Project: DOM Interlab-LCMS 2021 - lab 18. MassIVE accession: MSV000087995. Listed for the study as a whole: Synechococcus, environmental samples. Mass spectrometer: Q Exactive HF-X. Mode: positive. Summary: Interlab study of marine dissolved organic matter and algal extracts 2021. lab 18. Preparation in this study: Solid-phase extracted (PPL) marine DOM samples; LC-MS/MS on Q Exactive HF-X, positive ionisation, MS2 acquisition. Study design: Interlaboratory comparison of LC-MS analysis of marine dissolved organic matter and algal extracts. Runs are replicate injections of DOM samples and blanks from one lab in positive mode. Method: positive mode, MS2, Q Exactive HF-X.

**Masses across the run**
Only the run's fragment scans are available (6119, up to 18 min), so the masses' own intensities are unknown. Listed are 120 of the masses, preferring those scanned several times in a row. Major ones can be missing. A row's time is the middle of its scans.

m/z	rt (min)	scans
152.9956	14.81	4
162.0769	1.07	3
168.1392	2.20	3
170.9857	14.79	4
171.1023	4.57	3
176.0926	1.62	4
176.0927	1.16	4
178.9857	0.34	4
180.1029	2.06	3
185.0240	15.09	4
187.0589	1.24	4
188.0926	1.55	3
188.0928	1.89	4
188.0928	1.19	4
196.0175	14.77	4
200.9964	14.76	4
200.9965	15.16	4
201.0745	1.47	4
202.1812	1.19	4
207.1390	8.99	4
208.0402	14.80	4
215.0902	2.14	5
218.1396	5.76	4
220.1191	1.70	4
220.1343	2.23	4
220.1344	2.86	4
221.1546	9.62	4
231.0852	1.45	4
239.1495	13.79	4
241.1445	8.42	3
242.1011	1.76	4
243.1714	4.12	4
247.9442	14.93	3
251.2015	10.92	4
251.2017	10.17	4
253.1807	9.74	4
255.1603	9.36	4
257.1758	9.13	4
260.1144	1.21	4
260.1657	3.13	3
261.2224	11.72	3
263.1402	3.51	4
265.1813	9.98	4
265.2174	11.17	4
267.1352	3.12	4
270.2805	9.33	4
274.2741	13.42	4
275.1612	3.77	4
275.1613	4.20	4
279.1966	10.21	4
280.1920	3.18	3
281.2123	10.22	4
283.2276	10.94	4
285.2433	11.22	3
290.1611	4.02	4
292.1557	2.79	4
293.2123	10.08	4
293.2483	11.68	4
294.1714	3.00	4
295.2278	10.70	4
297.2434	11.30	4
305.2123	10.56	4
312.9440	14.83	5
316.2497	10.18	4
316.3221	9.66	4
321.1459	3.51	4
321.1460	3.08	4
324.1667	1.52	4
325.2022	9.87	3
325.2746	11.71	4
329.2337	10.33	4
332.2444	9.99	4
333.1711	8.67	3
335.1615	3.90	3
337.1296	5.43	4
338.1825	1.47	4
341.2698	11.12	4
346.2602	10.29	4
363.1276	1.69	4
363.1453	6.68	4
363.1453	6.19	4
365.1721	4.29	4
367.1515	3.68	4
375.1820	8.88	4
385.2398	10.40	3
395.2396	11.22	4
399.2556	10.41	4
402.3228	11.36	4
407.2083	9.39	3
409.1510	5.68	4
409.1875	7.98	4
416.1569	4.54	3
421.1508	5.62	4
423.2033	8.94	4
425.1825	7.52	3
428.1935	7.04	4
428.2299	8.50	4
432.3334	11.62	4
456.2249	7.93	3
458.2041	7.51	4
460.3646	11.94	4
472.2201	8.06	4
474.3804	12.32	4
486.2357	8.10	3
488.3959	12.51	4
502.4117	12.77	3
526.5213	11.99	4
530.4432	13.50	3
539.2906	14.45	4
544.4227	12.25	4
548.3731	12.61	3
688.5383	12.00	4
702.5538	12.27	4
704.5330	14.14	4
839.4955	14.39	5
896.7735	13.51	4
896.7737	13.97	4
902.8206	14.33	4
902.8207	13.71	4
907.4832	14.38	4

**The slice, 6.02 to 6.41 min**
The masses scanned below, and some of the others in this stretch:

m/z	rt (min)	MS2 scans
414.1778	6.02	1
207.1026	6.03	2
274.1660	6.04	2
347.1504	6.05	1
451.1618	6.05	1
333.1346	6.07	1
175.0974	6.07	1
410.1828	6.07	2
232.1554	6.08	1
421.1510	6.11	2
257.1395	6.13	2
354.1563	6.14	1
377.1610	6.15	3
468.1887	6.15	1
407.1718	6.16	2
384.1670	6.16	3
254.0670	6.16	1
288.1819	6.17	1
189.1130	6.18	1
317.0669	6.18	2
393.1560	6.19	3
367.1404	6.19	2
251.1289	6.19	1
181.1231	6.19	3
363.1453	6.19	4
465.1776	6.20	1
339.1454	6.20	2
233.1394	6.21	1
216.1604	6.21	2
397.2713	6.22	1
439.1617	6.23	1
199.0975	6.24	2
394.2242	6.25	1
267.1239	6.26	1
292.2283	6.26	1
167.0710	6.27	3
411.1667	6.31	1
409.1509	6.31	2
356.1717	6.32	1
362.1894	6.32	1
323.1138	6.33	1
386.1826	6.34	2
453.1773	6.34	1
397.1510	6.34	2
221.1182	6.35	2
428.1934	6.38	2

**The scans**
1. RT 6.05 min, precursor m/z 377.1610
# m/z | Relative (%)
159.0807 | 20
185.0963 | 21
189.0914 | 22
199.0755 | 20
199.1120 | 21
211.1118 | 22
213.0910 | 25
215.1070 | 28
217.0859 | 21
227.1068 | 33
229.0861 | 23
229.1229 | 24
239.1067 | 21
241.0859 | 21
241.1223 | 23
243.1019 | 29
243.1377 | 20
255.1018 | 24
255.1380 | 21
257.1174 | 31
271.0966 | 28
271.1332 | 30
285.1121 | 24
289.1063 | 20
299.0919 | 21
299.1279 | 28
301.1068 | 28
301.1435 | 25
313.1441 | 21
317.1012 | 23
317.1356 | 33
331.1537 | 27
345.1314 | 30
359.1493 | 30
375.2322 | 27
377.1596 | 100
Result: Ion C20H25O7+, likely [M+H]+ of C20H24O7; structure open. (p = 0.92).
Peak assignments:
377.1596 C20H25O7+ (precursor)
359.1493 C20H23O6+ (loss of H2O)
331.1537 C19H23O5+ (loss of CH2O2)
317.1012 C17H17O6+ (loss of C3H8O)
313.1441 C19H21O4+ (loss of CH2O2 + H2O)
301.1435 C18H21O4+ (loss of C2H4O3)
301.1068 C17H17O5+ (loss of C3H8O2)
299.1279 C18H19O4+ (loss of C2H6O3)
299.0919 C17H15O5+
289.1063 C16H17O5+ (loss of C4H8O2)
285.1121 C17H17O4+ (loss of C3H8O3)
271.1332 C17H19O3+
271.0966 C16H15O4+
257.1174 C16H17O3+
255.1380 C17H19O2+
255.1018 C16H15O3+
243.1377 C16H19O2+
243.1019 C15H15O3+
241.1223 C16H17O2+
241.0859 C15H13O3+
239.1067 C16H15O2+
229.1229 C15H17O2+
229.0861 C14H13O3+
227.1068 C15H15O2+
217.0859 C13H13O3+
215.1070 C14H15O2+
213.0910 C14H13O2+
211.1118 C15H15O+
199.1120 C14H15O+
199.0755 C13H11O2+
189.0914 C12H13O2+
185.0963 C13H13O+
159.0807 C11H11O+

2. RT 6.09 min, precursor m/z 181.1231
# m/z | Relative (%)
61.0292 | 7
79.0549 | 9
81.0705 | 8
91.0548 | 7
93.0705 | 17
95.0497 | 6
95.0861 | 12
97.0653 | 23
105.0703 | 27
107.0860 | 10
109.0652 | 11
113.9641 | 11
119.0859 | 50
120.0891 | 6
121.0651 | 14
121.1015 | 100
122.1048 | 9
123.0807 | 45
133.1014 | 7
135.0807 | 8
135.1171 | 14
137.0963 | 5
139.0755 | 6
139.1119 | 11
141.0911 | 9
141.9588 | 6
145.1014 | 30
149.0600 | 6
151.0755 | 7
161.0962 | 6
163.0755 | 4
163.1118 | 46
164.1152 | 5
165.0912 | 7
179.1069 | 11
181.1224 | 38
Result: Ion formula C11H17O2+; adduct and structure open. (p = 1.00).
Peak assignments:
181.1224 C11H17O2+ (precursor)
165.0912 C10H13O2+ (loss of CH4)
163.1118 C11H15O+ (loss of H2O)
151.0755 C9H11O2+ (loss of C2H6)
145.1014 C11H13+ (loss of 2 H2O)
141.0911 C8H13O2+ (loss of C3H4)
139.1119 C9H15O+ (loss of C2H2O)
139.0755 C8H11O2+ (loss of C3H6)
137.0963 C9H13O+ (loss of C2H4O)
135.1171 C10H15+ (loss of CH2O2)
135.0807 C9H11O+ (loss of C2H6O)
133.1014 C10H13+ (loss of CH4O2)
123.0807 C8H11O+ (loss of C3H6O)
121.1015 C9H13+ (loss of C2H4O2)
121.0651 C8H9O+ (loss of C3H8O)
119.0859 C9H11+ (loss of C2H6O2)
109.0652 C7H9O+ (loss of C4H8O)
107.0860 C8H11+ (loss of C3H6O2)
105.0703 C8H9+ (loss of C3H8O2)
97.0653 C6H9O+ (loss of C5H8O)
95.0861 C7H11+ (loss of C4H6O2)
95.0497 C6H7O+ (loss of C5H10O)
93.0705 C7H9+ (loss of C4H8O2)
91.0548 C7H7+ (loss of C4H10O2)
81.0705 C6H9+
79.0549 C6H7+
61.0292 C2H5O2+

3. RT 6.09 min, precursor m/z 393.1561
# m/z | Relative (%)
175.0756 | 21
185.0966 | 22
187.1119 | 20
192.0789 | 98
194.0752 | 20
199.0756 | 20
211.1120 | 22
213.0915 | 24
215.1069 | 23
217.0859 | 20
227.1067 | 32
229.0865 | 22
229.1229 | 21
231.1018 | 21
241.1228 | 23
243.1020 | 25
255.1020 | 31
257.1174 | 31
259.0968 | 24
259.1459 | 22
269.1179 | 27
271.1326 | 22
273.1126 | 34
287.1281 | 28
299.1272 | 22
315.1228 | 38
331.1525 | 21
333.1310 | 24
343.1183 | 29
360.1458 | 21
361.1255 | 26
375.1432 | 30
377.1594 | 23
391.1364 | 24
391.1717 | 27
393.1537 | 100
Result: Ion formula C20H25O8+; adduct and structure open. (p = 1.00).
Peak assignments:
393.1537 C20H25O8+ (precursor)
375.1432 C20H23O7+ (loss of H2O)
343.1183 C19H19O6+
315.1228 C18H19O5+ (loss of C2H6O3)
299.1272 C18H19O4+ (loss of C2H6O4)
287.1281 C17H19O4+
273.1126 C16H17O4+
271.1326 C17H19O3+
269.1179 C17H17O3+
259.0968 C15H15O4+
257.1174 C16H17O3+
255.1020 C16H15O3+
243.1020 C15H15O3+
241.1228 C16H17O2+
231.1018 C14H15O3+
229.1229 C15H17O2+
229.0865 C14H13O3+
227.1067 C15H15O2+
217.0859 C13H13O3+
215.1069 C14H15O2+
213.0915 C14H13O2+
211.1120 C15H15O+
199.0756 C13H11O2+
192.0789 C11H12O3+•
187.1119 C13H15O+
185.0966 C13H13O+
175.0756 C11H11O2+

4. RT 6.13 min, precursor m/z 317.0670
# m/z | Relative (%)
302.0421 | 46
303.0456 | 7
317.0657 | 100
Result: Ion formula C16H13O7+; adduct and structure open. (p = 1.00). Class: Flavonoids.
Peak assignments:
317.0657 C16H13O7+ (precursor)
302.0421 C15H10O7+•

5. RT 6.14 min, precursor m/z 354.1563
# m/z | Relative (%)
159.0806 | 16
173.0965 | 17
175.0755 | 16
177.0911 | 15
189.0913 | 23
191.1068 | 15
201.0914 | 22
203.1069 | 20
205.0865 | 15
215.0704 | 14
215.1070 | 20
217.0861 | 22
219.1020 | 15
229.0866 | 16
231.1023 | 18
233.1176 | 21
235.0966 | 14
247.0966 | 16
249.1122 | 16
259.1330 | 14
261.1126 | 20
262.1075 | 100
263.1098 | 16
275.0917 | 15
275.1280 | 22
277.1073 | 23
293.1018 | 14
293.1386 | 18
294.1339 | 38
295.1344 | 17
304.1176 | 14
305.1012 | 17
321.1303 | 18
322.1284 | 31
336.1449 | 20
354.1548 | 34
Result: Ion formula C17H24NO7+; adduct and structure open. (p = 0.97).
Peak assignments:
354.1548 C17H24NO7+ (precursor)
336.1449 C17H22NO6+ (loss of H2O)
322.1284 C16H20NO6+ (loss of CH4O)
305.1012 C16H17O6+
304.1176 C16H18NO5+
294.1339 C15H20NO5+ (loss of C2H4O2)
293.1386 C16H21O5+ (loss of CH3NO2)
293.1018 C15H17O6+ (loss of C2H7NO)
277.1073 C15H17O5+ (loss of C2H7NO2)
275.1280 C16H19O4+ (loss of CH5NO3)
275.0917 C15H15O5+
262.1075 C14H16NO4+ (loss of C3H8O3)
261.1126 C15H17O4+ (loss of C2H7NO3)
259.1330 C16H19O3+ (loss of CH5NO4)
249.1122 C14H17O4+
247.0966 C14H15O4+
235.0966 C13H15O4+
233.1176 C14H17O3+
231.1023 C14H15O3+
229.0866 C14H13O3+
219.1020 C13H15O3+
217.0861 C13H13O3+
215.1070 C14H15O2+
205.0865 C12H13O3+
203.1069 C13H15O2+
201.0914 C13H13O2+
191.1068 C12H15O2+
189.0913 C12H13O2+
177.0911 C11H13O2+
175.0755 C11H11O2+
173.0965 C12H13O+
159.0806 C11H11O+

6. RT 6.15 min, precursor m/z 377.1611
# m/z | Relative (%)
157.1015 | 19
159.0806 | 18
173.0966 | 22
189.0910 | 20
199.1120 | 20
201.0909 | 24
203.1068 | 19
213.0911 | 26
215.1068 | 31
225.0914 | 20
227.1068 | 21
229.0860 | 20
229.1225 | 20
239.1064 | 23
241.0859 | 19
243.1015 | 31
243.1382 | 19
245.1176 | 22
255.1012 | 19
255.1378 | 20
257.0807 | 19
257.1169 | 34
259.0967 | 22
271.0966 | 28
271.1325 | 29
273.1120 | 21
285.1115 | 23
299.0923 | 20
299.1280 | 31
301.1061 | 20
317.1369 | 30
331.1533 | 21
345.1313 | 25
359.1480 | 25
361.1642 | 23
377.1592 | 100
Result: Ion formula C20H25O7+; adduct and structure open. (p = 1.00).
Peak assignments:
377.1592 C20H25O7+ (precursor)
359.1480 C20H23O6+ (loss of H2O)
331.1533 C19H23O5+ (loss of CH2O2)
301.1061 C17H17O5+ (loss of C3H8O2)
299.1280 C18H19O4+ (loss of C2H6O3)
299.0923 C17H15O5+
285.1115 C17H17O4+ (loss of C3H8O3)
273.1120 C16H17O4+
271.1325 C17H19O3+
271.0966 C16H15O4+
259.0967 C15H15O4+
257.1169 C16H17O3+
257.0807 C15H13O4+
255.1378 C17H19O2+
255.1012 C16H15O3+
245.1176 C15H17O3+
243.1382 C16H19O2+
243.1015 C15H15O3+
241.0859 C15H13O3+
239.1064 C16H15O2+
229.1225 C15H17O2+
229.0860 C14H13O3+
227.1068 C15H15O2+
225.0914 C15H13O2+
215.1068 C14H15O2+
213.0911 C14H13O2+
203.1068 C13H15O2+
201.0909 C13H13O2+
199.1120 C14H15O+
189.0910 C12H13O2+
173.0966 C12H13O+
159.0806 C11H11O+
157.1015 C12H13+

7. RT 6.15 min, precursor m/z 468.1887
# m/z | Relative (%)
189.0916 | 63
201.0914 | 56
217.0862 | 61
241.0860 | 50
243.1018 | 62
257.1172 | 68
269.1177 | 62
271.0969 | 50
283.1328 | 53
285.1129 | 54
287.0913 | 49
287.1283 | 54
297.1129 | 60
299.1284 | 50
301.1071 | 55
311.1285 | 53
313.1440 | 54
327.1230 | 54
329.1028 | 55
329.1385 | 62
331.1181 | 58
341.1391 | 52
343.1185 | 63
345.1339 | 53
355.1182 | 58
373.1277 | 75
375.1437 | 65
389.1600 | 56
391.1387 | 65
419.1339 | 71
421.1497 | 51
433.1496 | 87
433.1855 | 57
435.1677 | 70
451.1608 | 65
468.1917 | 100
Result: Ion C22H30NO10+, likely [M+NH4]+ of C22H26O10; structure open. (p = 0.96).
Peak assignments:
468.1917 C22H30NO10+ (precursor)
451.1608 C22H27O10+ (loss of NH3)
433.1496 C22H25O9+ (loss of H2O + NH3)
421.1497 C21H25O9+ (loss of CH5NO)
419.1339 C21H23O9+
391.1387 C20H23O8+ (loss of C2H7NO2)
389.1600 C21H25O7+ (loss of CH5NO3)
375.1437 C20H23O7+ (loss of C2H7NO3)
373.1277 C20H21O7+
355.1182 C20H19O6+
345.1339 C19H21O6+
343.1185 C19H19O6+
341.1391 C20H21O5+
331.1181 C18H19O6+
329.1385 C19H21O5+
327.1230 C19H19O5+
313.1440 C19H21O4+
311.1285 C19H19O4+
301.1071 C17H17O5+
299.1284 C18H19O4+
287.1283 C17H19O4+
287.0913 C16H15O5+
285.1129 C17H17O4+
283.1328 C18H19O3+
271.0969 C16H15O4+
269.1177 C17H17O3+
257.1172 C16H17O3+
243.1018 C15H15O3+
241.0860 C15H13O3+
217.0862 C13H13O3+
201.0914 C13H13O2+
189.0916 C12H13O2+
Candidates for C22H26O10 [M+NH4]+, with the chance of each:
CC(=O)OC1C(C(C)(C)C)C23C(OC(=O)C2O)OC24C(=O)OC1C23CC1OC(=O)C(C)C14, p=6%
CC(=O)OC1C(=O)OC2OC34C(=O)OC5CC(C(C)(C)C)C21C53CC1OC(=O)C(C)C14O, p=5%
CC(=O)OC1C2OC(=O)C(C)C2C23OC4OC(=O)C(O)C45C(C(C)(C)C)CC(OC2=O)C135, p=5%
something else, p=84%

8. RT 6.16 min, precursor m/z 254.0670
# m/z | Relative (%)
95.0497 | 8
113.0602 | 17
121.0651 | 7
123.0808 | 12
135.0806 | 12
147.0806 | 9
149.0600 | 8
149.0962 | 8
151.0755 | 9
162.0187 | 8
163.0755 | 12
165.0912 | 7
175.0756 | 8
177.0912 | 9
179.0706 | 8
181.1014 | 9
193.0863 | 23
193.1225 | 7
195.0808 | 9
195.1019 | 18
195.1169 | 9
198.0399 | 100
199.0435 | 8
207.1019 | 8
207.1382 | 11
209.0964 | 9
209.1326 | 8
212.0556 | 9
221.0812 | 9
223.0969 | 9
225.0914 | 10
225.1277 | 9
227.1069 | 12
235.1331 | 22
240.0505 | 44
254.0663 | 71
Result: Ion C11H12NO6+, likely [M+H]+ of C11H11NO6; structure open. (p = 0.72).
Peak assignments:
254.0663 C11H12NO6+ (precursor)
240.0505 C10H10NO6+ (loss of CH2)
212.0556 C9H10NO5+ (loss of C2H2O)
198.0399 C8H8NO5+ (loss of C3H4O)
179.0706 C10H11O3+ (loss of CHNO3)
163.0755 C10H11O2+ (loss of CHNO4)
151.0755 C9H11O2+
149.0600 C9H9O2+
147.0806 C10H11O+
135.0806 C9H11O+
123.0808 C8H11O+
121.0651 C8H9O+
113.0602 C6H9O2+
95.0497 C6H7O+

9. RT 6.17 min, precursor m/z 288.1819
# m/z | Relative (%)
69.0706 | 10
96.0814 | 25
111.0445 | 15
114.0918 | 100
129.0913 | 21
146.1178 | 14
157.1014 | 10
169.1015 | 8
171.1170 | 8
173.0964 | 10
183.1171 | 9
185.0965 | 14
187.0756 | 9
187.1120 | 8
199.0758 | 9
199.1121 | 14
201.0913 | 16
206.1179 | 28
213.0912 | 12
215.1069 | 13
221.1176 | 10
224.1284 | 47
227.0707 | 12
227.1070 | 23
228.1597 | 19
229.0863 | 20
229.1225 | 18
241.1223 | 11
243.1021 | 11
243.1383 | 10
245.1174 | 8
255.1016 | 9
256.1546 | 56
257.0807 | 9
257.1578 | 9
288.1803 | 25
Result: Ion C14H26NO5+, likely [M+H]+ of C14H25NO5; structure open. (p = 0.96).
Peak assignments:
288.1803 C14H26NO5+ (precursor)
256.1546 C13H22NO4+ (loss of CH4O)
228.1597 C12H22NO3+ (loss of C2H4O2)
224.1284 C12H18NO3+
221.1176 C13H17O3+
206.1179 C12H16NO2+
199.1121 C14H15O+
187.1120 C13H15O+
185.0965 C13H13O+
173.0964 C12H13O+
171.1170 C13H15+
169.1015 C13H13+
157.1014 C12H13+
146.1178 C7H16NO2+
129.0913 C7H13O2+
114.0918 C6H12NO+
111.0445 C6H7O2+
96.0814 C6H10N+
69.0706 C5H9+

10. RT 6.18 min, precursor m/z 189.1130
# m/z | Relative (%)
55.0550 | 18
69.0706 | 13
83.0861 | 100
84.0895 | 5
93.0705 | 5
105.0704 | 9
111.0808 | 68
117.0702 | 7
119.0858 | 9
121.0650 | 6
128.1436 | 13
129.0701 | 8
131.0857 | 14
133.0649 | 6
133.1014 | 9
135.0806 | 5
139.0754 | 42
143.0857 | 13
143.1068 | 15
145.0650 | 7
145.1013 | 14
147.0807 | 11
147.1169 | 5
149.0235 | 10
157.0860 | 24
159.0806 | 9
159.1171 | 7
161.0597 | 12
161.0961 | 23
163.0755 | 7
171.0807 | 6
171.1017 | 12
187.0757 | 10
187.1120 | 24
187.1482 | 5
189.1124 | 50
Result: Ion C9H17O4+, likely [M+H]+ of C9H16O4; structure open. (p = 0.94).
Peak assignments:
189.1124 C9H17O4+ (precursor)
171.1017 C9H15O3+ (loss of H2O)
157.0860 C8H13O3+ (loss of CH4O)
143.1068 C8H15O2+ (loss of CH2O2)
139.0754 C8H11O2+
135.0806 C9H11O+ (loss of 3 H2O)
121.0650 C8H9O+
117.0702 C9H9+
111.0808 C7H11O+ (loss of C2H6O3)
105.0704 C8H9+
93.0705 C7H9+
83.0861 C6H11+
69.0706 C5H9+
55.0550 C4H7+
Candidates for C9H16O4 [M+H]+, with the chance of each:
Suberic acid monomethyl ester, COC(=O)CCCCCCC(=O)O, p=8%
Azelaic acid, O=C(O)CCCCCCCC(=O)O, p=4%
something else, p=88%

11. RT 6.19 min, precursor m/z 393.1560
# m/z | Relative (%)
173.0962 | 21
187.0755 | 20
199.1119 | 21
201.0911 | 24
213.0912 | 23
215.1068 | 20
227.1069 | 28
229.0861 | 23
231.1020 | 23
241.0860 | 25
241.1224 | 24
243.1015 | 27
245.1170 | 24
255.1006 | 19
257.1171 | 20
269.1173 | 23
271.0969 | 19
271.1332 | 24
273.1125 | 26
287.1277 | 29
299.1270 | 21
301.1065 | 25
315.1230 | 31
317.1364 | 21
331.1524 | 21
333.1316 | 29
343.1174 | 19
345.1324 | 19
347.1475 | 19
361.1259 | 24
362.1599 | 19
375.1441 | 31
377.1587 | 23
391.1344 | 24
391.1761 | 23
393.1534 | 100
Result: Ion C20H25O8+, likely [M+H]+ of C20H24O8; structure open. (p = 0.91).
Peak assignments:
393.1534 C20H25O8+ (precursor)
375.1441 C20H23O7+ (loss of H2O)
345.1324 C19H21O6+ (loss of CH4O2)
343.1174 C19H19O6+
315.1230 C18H19O5+ (loss of C2H6O3)
301.1065 C17H17O5+ (loss of C3H8O3)
299.1270 C18H19O4+ (loss of C2H6O4)
287.1277 C17H19O4+
273.1125 C16H17O4+
271.1332 C17H19O3+
271.0969 C16H15O4+
269.1173 C17H17O3+
257.1171 C16H17O3+
245.1170 C15H17O3+
243.1015 C15H15O3+
241.1224 C16H17O2+
241.0860 C15H13O3+
231.1020 C14H15O3+
229.0861 C14H13O3+
227.1069 C15H15O2+
215.1068 C14H15O2+
213.0912 C14H13O2+
201.0911 C13H13O2+
199.1119 C14H15O+
187.0755 C12H11O2+
173.0962 C12H13O+

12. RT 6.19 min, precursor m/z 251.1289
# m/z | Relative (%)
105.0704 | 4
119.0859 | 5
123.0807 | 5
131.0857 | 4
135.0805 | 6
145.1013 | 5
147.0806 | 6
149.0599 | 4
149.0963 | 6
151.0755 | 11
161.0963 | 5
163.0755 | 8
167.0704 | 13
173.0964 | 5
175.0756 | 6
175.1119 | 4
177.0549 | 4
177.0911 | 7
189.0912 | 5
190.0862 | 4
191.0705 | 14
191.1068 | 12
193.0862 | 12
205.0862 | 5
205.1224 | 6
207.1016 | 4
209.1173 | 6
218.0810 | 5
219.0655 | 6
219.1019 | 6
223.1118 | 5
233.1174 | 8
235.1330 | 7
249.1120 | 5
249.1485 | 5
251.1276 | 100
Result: Ion C14H19O4+, likely [M+H]+ of C14H18O4; structure open. (p = 0.94).
Peak assignments:
251.1276 C14H19O4+ (precursor)
233.1174 C14H17O3+ (loss of H2O)
219.1019 C13H15O3+ (loss of CH4O)
209.1173 C12H17O3+ (loss of C2H2O)
207.1016 C12H15O3+ (loss of C2H4O)
205.1224 C13H17O2+ (loss of CH2O2)
205.0862 C12H13O3+ (loss of C2H6O)
193.0862 C11H13O3+ (loss of C3H6O)
191.1068 C12H15O2+ (loss of C2H4O2)
191.0705 C11H11O3+ (loss of C3H8O)
189.0912 C12H13O2+ (loss of C2H6O2)
177.0911 C11H13O2+ (loss of C3H6O2)
177.0549 C10H9O3+ (loss of C4H10O)
175.1119 C12H15O+ (loss of C2H4O3)
175.0756 C11H11O2+ (loss of C3H8O2)
173.0964 C12H13O+ (loss of C2H6O3)
167.0704 C9H11O3+ (loss of C5H8O)
163.0755 C10H11O2+ (loss of C4H8O2)
161.0963 C11H13O+ (loss of C3H6O3)
151.0755 C9H11O2+
149.0963 C10H13O+
149.0599 C9H9O2+
147.0806 C10H11O+
145.1013 C11H13+
135.0805 C9H11O+
131.0857 C10H11+
123.0807 C8H11O+
119.0859 C9H11+
105.0704 C8H9+

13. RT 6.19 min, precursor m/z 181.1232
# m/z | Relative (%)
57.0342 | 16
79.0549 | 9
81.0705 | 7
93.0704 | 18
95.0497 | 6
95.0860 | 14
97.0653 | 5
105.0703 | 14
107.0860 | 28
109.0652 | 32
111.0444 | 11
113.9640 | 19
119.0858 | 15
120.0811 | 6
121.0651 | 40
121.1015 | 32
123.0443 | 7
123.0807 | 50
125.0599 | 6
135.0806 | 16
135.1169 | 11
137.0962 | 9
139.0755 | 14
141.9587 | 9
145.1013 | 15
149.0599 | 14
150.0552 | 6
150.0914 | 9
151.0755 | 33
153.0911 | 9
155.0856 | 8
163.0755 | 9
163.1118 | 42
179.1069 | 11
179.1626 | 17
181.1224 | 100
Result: Level 4: C11H17O2+.
Peak assignments:
181.1224 C11H17O2+ (precursor)
163.1118 C11H15O+ (loss of H2O)
153.0911 C9H13O2+ (loss of C2H4)
151.0755 C9H11O2+ (loss of C2H6)
145.1013 C11H13+ (loss of 2 H2O)
139.0755 C8H11O2+ (loss of C3H6)
137.0962 C9H13O+ (loss of C2H4O)
135.1169 C10H15+ (loss of CH2O2)
135.0806 C9H11O+ (loss of C2H6O)
125.0599 C7H9O2+ (loss of C4H8)
123.0807 C8H11O+ (loss of C3H6O)
123.0443 C7H7O2+ (loss of C4H10)
121.1015 C9H13+ (loss of C2H4O2)
121.0651 C8H9O+ (loss of C3H8O)
119.0858 C9H11+ (loss of C2H6O2)
111.0444 C6H7O2+ (loss of C5H10)
109.0652 C7H9O+ (loss of C4H8O)
107.0860 C8H11+ (loss of C3H6O2)
105.0703 C8H9+ (loss of C3H8O2)
97.0653 C6H9O+ (loss of C5H8O)
95.0860 C7H11+ (loss of C4H6O2)
95.0497 C6H7O+ (loss of C5H10O)
93.0704 C7H9+ (loss of C4H8O2)
81.0705 C6H9+
79.0549 C6H7+
57.0342 C3H5O+

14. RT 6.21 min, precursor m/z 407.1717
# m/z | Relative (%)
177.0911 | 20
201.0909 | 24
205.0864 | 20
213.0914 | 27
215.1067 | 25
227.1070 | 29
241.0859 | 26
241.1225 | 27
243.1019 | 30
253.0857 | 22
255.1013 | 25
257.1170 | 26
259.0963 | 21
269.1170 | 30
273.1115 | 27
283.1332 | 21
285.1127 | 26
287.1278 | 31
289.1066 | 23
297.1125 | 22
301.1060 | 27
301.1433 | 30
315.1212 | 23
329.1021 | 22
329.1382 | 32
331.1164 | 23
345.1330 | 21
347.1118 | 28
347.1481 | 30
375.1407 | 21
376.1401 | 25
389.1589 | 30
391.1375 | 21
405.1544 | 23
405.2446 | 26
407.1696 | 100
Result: Best ion formula, uncertain: C21H27O8+. (p = 0.87).
Peak assignments:
407.1696 C21H27O8+ (precursor)
391.1375 C20H23O8+ (loss of CH4)
389.1589 C21H25O7+ (loss of H2O)
347.1481 C19H23O6+ (loss of C2H4O2)
347.1118 C18H19O7+ (loss of C3H8O)
345.1330 C19H21O6+ (loss of C2H6O2)
329.1382 C19H21O5+ (loss of C2H6O3)
329.1021 C18H17O6+
301.1433 C18H21O4+
297.1125 C18H17O4+
289.1066 C16H17O5+
287.1278 C17H19O4+
285.1127 C17H17O4+
283.1332 C18H19O3+
273.1115 C16H17O4+
269.1170 C17H17O3+
259.0963 C15H15O4+
257.1170 C16H17O3+
255.1013 C16H15O3+
243.1019 C15H15O3+
241.1225 C16H17O2+
241.0859 C15H13O3+
227.1070 C15H15O2+
215.1067 C14H15O2+
213.0914 C14H13O2+
205.0864 C12H13O3+
201.0909 C13H13O2+
177.0911 C11H13O2+

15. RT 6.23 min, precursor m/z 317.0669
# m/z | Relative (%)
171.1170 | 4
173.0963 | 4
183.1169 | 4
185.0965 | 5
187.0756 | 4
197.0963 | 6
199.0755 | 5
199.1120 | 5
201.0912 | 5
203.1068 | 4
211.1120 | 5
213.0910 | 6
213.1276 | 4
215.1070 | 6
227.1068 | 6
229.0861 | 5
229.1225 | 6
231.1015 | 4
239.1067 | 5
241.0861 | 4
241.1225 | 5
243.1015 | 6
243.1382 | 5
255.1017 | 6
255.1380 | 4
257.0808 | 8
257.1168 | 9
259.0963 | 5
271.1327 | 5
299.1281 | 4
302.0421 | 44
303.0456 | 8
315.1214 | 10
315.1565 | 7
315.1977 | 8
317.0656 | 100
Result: Best ion formula, uncertain: C16H13O7+.

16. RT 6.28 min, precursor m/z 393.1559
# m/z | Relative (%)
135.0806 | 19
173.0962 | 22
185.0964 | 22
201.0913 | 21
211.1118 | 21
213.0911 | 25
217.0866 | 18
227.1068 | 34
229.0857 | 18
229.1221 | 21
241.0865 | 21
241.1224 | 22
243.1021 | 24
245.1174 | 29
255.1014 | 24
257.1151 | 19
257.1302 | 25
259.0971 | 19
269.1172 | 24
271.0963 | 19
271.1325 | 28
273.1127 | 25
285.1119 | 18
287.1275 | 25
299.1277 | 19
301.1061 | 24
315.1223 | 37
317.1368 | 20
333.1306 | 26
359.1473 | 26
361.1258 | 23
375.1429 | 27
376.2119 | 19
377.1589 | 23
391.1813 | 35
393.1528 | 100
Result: Ion formula C20H25O8+; adduct and structure open. (p = 0.94).
Peak assignments:
393.1528 C20H25O8+ (precursor)
375.1429 C20H23O7+ (loss of H2O)
315.1223 C18H19O5+ (loss of C2H6O3)
301.1061 C17H17O5+ (loss of C3H8O3)
299.1277 C18H19O4+ (loss of C2H6O4)
287.1275 C17H19O4+
285.1119 C17H17O4+
273.1127 C16H17O4+
271.1325 C17H19O3+
271.0963 C16H15O4+
269.1172 C17H17O3+
259.0971 C15H15O4+
255.1014 C16H15O3+
245.1174 C15H17O3+
243.1021 C15H15O3+
241.1224 C16H17O2+
241.0865 C15H13O3+
229.1221 C15H17O2+
229.0857 C14H13O3+
227.1068 C15H15O2+
217.0866 C13H13O3+
213.0911 C14H13O2+
211.1118 C15H15O+
201.0913 C13H13O2+
185.0964 C13H13O+
173.0962 C12H13O+
135.0806 C9H11O+
Candidates for C20H24O8 [M+H]+, with the chance of each:
C-2'-decoumaroyl-aloeresin G, CC=Cc1cc(=O)c2c(C)cc(OC)c(C3OC(CO)C(O)C(O)C3O)c2o1, p=10%
COC(=O)C(C)C1OC(=O)C=C2C1CC1OC(=O)C3(C)C4OC4C(O)C2(C)C13, p=4%
something else, p=86%

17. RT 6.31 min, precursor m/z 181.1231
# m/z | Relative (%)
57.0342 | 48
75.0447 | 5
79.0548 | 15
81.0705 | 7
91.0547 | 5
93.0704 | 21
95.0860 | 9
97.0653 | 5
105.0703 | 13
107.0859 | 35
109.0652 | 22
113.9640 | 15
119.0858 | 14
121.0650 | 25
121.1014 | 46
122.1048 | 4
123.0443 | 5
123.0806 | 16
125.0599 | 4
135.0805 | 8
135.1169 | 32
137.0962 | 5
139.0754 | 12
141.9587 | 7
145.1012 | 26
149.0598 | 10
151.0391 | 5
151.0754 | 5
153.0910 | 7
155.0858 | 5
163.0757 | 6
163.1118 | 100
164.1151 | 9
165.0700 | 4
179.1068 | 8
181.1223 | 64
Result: [M+H]+ of C11H16O2. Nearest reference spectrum Dihydroactinidiolide, CC1(C)CCCC2(C)OC(=O)C=C12; the fit is partial, so an isomer is as likely.
Peak assignments:
181.1223 C11H17O2+ (precursor)
163.1118 C11H15O+ (loss of H2O)
145.1012 C11H13+ (loss of 2 H2O)
139.0754 C8H11O2+ (loss of C3H6)
135.1169 C10H15+ (loss of CH2O2)
125.0599 C7H9O2+ (loss of C4H8)
123.0806 C8H11O+ (loss of C3H6O)
121.1014 C9H13+ (loss of C2H4O2)
121.0650 C8H9O+ (loss of C3H8O)
119.0858 C9H11+ (loss of C2H6O2)
107.0859 C8H11+ (loss of C3H6O2)
105.0703 C8H9+ (loss of C3H8O2)
97.0653 C6H9O+ (loss of C5H8O)
95.0860 C7H11+ (loss of C4H6O2)
93.0704 C7H9+ (loss of C4H8O2)
91.0547 C7H7+ (loss of C4H10O2)
81.0705 C6H9+
79.0548 C6H7+

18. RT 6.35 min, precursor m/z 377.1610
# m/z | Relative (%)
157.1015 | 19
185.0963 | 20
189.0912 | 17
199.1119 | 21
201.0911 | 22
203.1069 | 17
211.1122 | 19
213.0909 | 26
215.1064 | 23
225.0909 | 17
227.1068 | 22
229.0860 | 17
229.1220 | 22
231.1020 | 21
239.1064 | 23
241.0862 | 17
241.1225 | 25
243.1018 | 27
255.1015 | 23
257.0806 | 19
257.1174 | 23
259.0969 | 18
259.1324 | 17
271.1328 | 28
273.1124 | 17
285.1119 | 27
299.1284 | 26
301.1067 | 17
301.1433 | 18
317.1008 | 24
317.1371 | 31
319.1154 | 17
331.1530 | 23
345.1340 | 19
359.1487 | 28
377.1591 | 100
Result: Ion C20H25O7+, likely [M+H]+ of C20H24O7; structure open. (p = 0.83).
Peak assignments:
377.1591 C20H25O7+ (precursor)
359.1487 C20H23O6+ (loss of H2O)
345.1340 C19H21O6+ (loss of CH4O)
331.1530 C19H23O5+ (loss of CH2O2)
301.1433 C18H21O4+ (loss of C2H4O3)
301.1067 C17H17O5+ (loss of C3H8O2)
299.1284 C18H19O4+ (loss of C2H6O3)
285.1119 C17H17O4+ (loss of C3H8O3)
273.1124 C16H17O4+
271.1328 C17H19O3+
259.1324 C16H19O3+
259.0969 C15H15O4+
257.1174 C16H17O3+
257.0806 C15H13O4+
255.1015 C16H15O3+
243.1018 C15H15O3+
241.1225 C16H17O2+
241.0862 C15H13O3+
239.1064 C16H15O2+
231.1020 C14H15O3+
229.1220 C15H17O2+
229.0860 C14H13O3+
227.1068 C15H15O2+
225.0909 C15H13O2+
215.1064 C14H15O2+
213.0909 C14H13O2+
211.1122 C15H15O+
203.1069 C13H15O2+
201.0911 C13H13O2+
199.1119 C14H15O+
189.0912 C12H13O2+
185.0963 C13H13O+
157.1015 C12H13+

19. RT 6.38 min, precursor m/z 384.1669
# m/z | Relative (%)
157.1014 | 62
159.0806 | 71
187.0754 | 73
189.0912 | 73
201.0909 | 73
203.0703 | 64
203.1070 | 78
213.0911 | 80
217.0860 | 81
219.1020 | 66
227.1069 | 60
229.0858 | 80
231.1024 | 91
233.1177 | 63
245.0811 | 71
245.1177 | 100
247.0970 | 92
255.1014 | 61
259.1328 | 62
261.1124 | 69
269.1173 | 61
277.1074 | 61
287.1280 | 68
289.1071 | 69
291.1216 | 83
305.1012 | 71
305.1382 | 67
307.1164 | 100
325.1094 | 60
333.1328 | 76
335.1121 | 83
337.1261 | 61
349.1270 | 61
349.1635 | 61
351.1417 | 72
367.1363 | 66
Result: Ion C18H26NO8+, likely [M+NH4]+ of C18H22O8; structure open. (p = 0.98).
Peak assignments:
349.1270 C18H21O7+ (loss of H2O + NH3)
335.1121 C17H19O7+
305.1382 C17H21O5+ (loss of CH5NO3)
305.1012 C16H17O6+
289.1071 C16H17O5+
287.1280 C17H19O4+
277.1074 C15H17O5+
269.1173 C17H17O3+
261.1124 C15H17O4+
259.1328 C16H19O3+
255.1014 C16H15O3+
247.0970 C14H15O4+
245.1177 C15H17O3+
233.1177 C14H17O3+
231.1024 C14H15O3+
227.1069 C15H15O2+
219.1020 C13H15O3+
217.0860 C13H13O3+
203.1070 C13H15O2+
203.0703 C12H11O3+
201.0909 C13H13O2+
189.0912 C12H13O2+
187.0754 C12H11O2+
159.0806 C11H11O+
157.1014 C12H13+

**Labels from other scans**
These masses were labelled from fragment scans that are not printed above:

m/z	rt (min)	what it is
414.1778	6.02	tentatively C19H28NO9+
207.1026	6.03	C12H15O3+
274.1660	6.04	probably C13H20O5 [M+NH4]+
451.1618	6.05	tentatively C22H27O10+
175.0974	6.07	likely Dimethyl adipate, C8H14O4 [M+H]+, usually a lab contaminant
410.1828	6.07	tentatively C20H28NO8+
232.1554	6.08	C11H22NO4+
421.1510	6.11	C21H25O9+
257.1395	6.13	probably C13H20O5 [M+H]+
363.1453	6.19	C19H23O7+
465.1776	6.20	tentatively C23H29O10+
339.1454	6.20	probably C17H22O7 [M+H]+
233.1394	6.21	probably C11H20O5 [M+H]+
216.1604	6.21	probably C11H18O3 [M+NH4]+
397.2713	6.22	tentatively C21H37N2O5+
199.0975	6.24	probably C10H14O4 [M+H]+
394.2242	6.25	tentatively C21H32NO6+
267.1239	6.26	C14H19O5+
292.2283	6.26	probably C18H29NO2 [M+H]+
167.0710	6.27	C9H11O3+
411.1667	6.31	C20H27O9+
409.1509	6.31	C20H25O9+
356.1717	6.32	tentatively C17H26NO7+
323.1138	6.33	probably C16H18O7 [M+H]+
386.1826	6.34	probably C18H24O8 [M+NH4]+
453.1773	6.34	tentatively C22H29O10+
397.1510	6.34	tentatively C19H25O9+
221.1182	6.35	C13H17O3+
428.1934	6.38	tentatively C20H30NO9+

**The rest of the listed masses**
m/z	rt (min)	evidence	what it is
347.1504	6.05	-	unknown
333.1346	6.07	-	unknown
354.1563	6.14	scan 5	C17H24NO7+
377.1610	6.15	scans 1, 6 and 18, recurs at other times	probably C20H24O7 [M+H]+ (perhaps background, or a peak's tail)
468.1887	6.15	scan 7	probably C22H26O10 [M+NH4]+
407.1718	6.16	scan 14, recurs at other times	tentatively C21H27O8+ (perhaps background, or a peak's tail)
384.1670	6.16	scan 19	probably C18H22O8 [M+NH4]+
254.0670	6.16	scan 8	probably C11H11NO6 [M+H]+
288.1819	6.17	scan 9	probably C14H25NO5 [M+H]+
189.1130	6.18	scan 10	probably C9H16O4 [M+H]+
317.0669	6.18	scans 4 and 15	C16H13O7+
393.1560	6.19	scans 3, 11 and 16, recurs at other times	probably C20H24O8 [M+H]+ (perhaps background, or a peak's tail)
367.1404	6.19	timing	probably [M+H]+ of the molecule that gives 384.1670 (C18H22O8)
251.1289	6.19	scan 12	probably C14H18O4 [M+H]+
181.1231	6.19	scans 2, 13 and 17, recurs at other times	tentatively Dihydroactinidiolide or an isomer, C11H16O2 [M+H]+ (perhaps background, or a peak's tail)
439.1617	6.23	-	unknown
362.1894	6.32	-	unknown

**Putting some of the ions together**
- At 6.16 min, 2 masses probably come from one molecule, C18H22O8: 384.1670 [M+NH4]+ and 367.1404 [M+H]+.